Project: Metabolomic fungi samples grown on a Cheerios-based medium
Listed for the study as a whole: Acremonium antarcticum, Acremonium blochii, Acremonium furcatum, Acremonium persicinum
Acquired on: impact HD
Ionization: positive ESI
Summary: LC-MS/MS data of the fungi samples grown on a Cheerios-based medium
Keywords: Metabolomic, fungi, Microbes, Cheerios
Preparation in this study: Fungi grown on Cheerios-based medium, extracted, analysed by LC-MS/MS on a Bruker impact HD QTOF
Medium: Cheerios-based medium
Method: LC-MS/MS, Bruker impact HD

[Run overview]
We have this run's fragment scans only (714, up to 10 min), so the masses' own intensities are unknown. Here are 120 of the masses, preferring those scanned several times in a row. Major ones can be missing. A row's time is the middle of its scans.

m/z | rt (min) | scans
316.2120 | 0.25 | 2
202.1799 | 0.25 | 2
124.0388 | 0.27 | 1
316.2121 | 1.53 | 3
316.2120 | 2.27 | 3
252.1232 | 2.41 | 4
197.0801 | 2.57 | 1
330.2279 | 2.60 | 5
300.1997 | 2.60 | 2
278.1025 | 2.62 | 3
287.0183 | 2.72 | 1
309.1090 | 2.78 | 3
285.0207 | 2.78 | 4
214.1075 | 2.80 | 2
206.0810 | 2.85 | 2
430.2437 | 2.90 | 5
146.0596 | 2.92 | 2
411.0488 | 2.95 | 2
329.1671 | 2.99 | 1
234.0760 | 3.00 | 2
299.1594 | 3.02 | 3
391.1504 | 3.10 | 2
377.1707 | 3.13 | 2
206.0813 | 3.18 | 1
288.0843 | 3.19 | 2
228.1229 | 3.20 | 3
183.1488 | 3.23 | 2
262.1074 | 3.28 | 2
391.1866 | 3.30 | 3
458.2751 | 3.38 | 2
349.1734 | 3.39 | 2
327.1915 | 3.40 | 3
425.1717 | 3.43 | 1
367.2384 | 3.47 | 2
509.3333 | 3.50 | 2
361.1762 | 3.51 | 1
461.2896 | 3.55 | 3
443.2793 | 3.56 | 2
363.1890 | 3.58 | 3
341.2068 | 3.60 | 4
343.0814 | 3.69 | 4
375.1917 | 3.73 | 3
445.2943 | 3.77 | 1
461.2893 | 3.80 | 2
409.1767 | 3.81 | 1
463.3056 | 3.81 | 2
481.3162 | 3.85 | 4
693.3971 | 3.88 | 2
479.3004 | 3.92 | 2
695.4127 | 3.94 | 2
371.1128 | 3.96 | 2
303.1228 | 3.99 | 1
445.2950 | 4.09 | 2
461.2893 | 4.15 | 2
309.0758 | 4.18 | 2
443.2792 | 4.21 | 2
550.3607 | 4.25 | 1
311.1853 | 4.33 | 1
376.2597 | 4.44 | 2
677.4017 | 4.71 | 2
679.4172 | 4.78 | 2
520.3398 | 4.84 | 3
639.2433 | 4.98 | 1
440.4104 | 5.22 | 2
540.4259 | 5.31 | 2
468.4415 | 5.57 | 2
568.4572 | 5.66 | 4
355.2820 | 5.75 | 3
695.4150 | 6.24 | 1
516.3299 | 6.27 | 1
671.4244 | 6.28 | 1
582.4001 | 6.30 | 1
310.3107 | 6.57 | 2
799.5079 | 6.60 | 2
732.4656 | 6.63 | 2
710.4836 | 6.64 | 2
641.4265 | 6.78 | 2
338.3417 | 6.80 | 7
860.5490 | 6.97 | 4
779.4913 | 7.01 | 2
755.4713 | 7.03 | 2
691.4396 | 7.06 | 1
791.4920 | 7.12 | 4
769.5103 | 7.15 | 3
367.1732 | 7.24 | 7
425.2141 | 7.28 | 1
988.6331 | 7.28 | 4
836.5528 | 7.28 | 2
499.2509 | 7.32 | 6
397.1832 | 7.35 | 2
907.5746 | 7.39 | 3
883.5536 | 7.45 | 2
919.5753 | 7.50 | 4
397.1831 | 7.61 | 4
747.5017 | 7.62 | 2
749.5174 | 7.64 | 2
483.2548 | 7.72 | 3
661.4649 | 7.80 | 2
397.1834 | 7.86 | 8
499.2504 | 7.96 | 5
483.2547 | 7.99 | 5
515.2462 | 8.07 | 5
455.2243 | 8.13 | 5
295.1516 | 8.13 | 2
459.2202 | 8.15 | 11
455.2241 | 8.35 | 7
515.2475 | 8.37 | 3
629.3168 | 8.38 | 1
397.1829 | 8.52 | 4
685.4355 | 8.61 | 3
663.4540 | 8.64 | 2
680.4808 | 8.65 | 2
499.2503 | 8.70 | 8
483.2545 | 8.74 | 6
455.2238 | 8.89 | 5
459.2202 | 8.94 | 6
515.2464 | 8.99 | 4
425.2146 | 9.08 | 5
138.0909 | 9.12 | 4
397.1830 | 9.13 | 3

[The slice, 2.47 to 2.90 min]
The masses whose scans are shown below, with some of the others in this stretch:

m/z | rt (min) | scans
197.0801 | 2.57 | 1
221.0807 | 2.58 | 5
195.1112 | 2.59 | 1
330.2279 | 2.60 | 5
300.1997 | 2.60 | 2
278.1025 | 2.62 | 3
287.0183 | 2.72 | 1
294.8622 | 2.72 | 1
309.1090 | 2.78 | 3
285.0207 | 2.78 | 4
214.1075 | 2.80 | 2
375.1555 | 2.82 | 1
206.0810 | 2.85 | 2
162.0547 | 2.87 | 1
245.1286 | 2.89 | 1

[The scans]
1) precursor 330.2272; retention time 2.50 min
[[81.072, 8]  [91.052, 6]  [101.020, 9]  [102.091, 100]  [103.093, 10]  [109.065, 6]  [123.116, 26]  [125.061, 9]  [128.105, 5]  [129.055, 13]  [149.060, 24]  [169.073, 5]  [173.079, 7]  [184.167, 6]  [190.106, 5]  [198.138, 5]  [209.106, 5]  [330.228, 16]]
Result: Ion formula probably C17H32NO5+. This scan alone may not settle the call. (p = 0.79)

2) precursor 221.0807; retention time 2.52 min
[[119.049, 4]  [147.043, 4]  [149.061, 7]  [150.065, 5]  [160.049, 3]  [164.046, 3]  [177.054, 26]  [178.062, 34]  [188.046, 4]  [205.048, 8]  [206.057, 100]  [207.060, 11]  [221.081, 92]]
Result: C12H12O4, [M+H]+: Eugenitin or an isomer (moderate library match). COc1cc2oc(C)cc(=O)c2c(O)c1C

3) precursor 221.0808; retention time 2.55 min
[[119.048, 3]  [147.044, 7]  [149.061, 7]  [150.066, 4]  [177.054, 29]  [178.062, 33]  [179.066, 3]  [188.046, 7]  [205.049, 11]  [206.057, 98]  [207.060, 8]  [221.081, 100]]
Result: Level 3: C12H12O4 | [M+H]+ | Eugenitin or isomer | COc1cc2oc(C)cc(=O)c2c(O)c1C The isomer 5,7-Dimethoxy-4-methylcoumarin (COc1cc(OC)c2c(C)cc(=O)oc2c1) fits about as well.

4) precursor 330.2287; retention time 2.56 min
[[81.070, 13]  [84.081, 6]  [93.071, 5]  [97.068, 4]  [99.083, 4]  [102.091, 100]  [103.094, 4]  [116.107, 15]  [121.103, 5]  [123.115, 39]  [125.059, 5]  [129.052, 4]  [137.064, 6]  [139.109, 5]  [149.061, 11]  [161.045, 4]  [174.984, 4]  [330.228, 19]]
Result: Ion formula probably C17H32NO5+. This scan alone may not settle the call. (p = 0.76)

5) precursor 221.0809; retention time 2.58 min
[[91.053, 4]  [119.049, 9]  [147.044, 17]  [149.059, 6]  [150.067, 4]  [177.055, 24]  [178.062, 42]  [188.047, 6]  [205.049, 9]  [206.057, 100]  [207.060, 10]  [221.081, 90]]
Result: Tentative: Eugenitin (C12H12O4, [M+H]+), COc1cc2oc(C)cc(=O)c2c(O)c1C, or a close isomer. The spectrum does not separate it from 5,7-Dimethoxy-4-methylcoumarin (COc1cc(OC)c2c(C)cc(=O)oc2c1).

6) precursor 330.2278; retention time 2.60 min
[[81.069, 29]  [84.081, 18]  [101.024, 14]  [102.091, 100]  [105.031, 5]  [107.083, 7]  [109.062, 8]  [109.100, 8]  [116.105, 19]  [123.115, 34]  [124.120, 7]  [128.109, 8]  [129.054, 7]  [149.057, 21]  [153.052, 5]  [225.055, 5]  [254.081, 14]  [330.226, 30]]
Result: Ion formula probably C17H32NO5+. This scan alone may not settle the call. (p = 0.79)

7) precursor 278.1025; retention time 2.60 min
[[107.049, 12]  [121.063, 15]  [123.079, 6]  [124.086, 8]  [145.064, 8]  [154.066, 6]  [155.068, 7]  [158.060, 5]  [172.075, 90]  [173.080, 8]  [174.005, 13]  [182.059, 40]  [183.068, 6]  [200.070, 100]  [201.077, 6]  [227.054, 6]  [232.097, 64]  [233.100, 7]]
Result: C14H16NO5+; most likely C14H15NO5 as [M+H]+. No structure assigned. (p = 0.97)

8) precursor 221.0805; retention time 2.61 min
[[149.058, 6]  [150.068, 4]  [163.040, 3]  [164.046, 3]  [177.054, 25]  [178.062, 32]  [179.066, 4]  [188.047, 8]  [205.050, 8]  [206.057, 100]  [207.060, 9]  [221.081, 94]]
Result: [M+H]+ of C12H12O4; probably Eugenitin, COc1cc2oc(C)cc(=O)c2c(O)c1C or a near isomer. (p = 0.78).
Candidates for C12H12O4 [M+H]+, with the chance of each: 31% Eugenitin, COc1cc2oc(C)cc(=O)c2c(O)c1C; 6% 2,6-dimethyl-5-methoxyl-7-hydroxylchromone, COc1c(C)c(O)cc2oc(C)cc(=O)c12; 4% Isoeugenitin, COc1cc(O)c2c(=O)cc(C)oc2c1C; 59% none of these

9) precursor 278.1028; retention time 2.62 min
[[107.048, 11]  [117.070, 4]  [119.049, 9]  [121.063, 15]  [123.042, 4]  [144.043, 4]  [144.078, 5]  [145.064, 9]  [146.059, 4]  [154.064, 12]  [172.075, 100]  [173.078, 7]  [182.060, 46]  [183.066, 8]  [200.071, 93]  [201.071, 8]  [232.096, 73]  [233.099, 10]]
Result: C14H16NO5+; most likely C14H15NO5 as [M+H]+. No structure assigned. (p = 0.98)

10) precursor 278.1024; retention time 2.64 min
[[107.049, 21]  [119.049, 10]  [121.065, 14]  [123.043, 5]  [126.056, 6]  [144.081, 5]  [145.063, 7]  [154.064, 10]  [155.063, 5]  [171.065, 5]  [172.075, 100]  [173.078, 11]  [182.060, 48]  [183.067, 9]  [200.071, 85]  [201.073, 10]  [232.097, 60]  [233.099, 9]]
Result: C14H16NO5+; most likely C14H15NO5 as [M+H]+. No structure assigned. (p = 0.98)

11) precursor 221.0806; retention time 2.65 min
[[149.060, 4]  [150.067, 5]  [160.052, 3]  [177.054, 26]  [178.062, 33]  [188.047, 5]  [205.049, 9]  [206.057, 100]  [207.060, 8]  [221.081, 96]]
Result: Formula C12H12O4, ion [M+H]+. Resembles Eugenitin (COc1cc2oc(C)cc(=O)c2c(O)c1C) but not peak for peak; possibly an isomer.

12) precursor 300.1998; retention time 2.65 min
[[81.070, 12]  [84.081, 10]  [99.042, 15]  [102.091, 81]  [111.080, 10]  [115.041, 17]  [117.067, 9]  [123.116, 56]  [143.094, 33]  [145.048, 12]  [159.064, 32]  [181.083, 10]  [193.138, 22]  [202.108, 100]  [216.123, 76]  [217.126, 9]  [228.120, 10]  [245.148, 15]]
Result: Reads as magnesium adduct ion (MgC12H31NO4Na+). (p = 0.56)

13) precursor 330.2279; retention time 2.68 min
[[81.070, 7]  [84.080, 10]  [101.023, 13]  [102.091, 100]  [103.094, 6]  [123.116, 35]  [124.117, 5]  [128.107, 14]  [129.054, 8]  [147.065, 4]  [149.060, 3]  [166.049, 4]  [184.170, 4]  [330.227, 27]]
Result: C17H32NO5+; most likely C17H31NO5 as [M+H]+. No structure assigned. (p = 0.89).
Candidates for C17H31NO5 [M+H]+, with the chance of each: 20% CCOC(=O)CCC(=O)OC1CC(C)(C)N(CCO)C(C)(C)C1 (in silico); 3% CCOC(=O)CCC(=O)OC(C)N1C(C)(C)CC(O)CC1(C)C; 77% none of these

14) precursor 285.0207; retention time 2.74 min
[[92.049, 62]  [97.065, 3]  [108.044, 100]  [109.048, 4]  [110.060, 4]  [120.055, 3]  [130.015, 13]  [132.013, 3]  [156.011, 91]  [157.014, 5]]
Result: Neutral formula C10H9ClN4O2S ([M+H]+); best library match Sulfachloropyridazine, SMILES Nc1ccc(S(=O)(=O)Nc2ccc(Cl)nn2)cc1. Stereochemistry is not determined.

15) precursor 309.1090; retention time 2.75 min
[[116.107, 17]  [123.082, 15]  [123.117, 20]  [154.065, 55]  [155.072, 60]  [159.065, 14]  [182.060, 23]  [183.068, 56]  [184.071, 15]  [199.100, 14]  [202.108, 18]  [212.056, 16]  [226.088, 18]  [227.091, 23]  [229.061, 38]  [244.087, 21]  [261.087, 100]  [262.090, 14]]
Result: By mass alone: 159.065 C7H11O4+.

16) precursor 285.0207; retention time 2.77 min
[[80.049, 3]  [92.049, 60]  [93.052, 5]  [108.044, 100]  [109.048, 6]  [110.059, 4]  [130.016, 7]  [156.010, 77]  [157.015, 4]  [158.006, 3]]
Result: Putatively Sulfachloropyridazine (C10H9ClN4O2S, [M+H]+): c1(S(=O)(=O)Nc2ccc(Cl)nn2)ccc(N)cc1

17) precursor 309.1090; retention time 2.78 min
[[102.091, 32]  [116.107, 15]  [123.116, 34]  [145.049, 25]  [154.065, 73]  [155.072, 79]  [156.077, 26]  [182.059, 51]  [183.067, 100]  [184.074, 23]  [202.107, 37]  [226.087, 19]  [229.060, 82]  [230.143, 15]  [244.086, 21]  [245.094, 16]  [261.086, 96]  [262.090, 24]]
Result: By mass alone: 102.091 C5H12NO+. Ranked ion formulas (unconfirmed): C14H17N2O6+ 0.17.

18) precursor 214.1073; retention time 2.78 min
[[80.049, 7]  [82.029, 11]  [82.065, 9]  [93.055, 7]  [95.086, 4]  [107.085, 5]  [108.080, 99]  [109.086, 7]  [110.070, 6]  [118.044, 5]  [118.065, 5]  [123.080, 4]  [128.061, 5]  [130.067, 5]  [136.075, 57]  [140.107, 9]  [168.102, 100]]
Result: C10H16NO4+; most likely C10H15NO4 as [M+H]+. No structure assigned. (p = 0.98).
Candidates for C10H15NO4 [M+H]+, with the chance of each: 33% kainic acid, C=C(C)C1CNC(C(=O)O)C1CC(=O)O; 12% CC1(C)OC(=O)CC2C(C(=O)O)NCC21; 55% none of these

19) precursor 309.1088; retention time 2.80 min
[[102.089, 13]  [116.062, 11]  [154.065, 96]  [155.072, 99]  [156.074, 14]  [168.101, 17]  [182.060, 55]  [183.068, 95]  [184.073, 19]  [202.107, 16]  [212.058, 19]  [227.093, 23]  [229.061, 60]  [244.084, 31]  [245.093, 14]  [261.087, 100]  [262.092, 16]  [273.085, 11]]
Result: Mass differences fit CH2O2 + H2O to 245.093. Ranked ion formulas (unconfirmed): C14H17N2O6+ 0.13.

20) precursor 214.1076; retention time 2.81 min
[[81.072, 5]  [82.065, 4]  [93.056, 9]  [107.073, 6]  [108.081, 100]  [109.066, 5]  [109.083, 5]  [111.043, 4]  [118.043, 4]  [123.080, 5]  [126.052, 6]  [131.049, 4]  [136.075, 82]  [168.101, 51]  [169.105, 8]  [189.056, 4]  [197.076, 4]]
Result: C10H16NO4+; most likely C10H15NO4 as [M+H]+. No structure assigned. (p = 0.99).
Candidates for C10H15NO4 [M+H]+, with the chance of each: 33% kainic acid, C=C(C)C1CNC(C(=O)O)C1CC(=O)O; 12% CC1(C)OC(=O)CC2C(C(=O)O)NCC21; 55% none of these

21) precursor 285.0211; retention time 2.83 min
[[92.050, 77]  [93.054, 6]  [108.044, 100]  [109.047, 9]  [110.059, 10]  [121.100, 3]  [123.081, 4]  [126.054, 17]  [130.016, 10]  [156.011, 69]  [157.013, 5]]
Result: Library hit: Sulfachloropyridazine; C10H9ClN4O2S; [M+H]+; Nc1ccc(S(=O)(=O)Nc2ccc(Cl)nn2)cc1.

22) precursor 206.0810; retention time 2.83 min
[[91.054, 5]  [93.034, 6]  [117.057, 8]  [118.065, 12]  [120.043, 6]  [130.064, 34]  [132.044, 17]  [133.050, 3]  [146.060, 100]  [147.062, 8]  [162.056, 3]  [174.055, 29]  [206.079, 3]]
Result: C11H12NO3+; most likely C11H11NO3 as [M+H]+. No structure assigned. (p = 0.91)

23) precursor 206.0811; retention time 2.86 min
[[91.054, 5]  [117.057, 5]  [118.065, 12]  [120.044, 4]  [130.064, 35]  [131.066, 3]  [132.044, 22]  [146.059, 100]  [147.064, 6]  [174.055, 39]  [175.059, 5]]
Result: Composition C11H12NO3+; not identified further. (p = 1.00)

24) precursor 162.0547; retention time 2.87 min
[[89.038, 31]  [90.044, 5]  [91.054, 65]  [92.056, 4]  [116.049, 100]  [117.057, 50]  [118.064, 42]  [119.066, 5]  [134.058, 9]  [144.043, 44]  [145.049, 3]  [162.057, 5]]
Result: Level 2: Indole-3-carboxylic acid | C9H7NO2 | [M+H]+ | O=C(O)c1c[nH]c2ccccc12

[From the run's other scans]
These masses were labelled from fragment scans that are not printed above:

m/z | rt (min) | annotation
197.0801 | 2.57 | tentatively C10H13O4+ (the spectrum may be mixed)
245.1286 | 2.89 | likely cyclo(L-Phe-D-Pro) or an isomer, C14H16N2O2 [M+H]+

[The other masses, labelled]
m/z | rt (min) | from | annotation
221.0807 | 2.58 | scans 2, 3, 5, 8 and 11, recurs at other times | likely Eugenitin or an isomer, C12H12O4 [M+H]+ (perhaps background, or a peak's tail)
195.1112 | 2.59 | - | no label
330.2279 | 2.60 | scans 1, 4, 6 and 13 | probably C17H31NO5 [M+H]+
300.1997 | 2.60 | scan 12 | probably a magnesium adduct ion
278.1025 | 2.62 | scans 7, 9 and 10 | probably C14H15NO5 [M+H]+
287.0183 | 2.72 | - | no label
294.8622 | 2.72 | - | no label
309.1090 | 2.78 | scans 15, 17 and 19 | no label
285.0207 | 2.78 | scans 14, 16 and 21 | putatively Sulfachloropyridazine, C10H9ClN4O2S [M+H]+, often an added standard
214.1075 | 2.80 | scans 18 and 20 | probably C10H15NO4 [M+H]+
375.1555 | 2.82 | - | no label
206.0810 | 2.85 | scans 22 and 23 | probably C11H11NO3 [M+H]+
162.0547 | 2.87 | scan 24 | putatively Indole-3-carboxylic acid, C9H7NO2 [M+H]+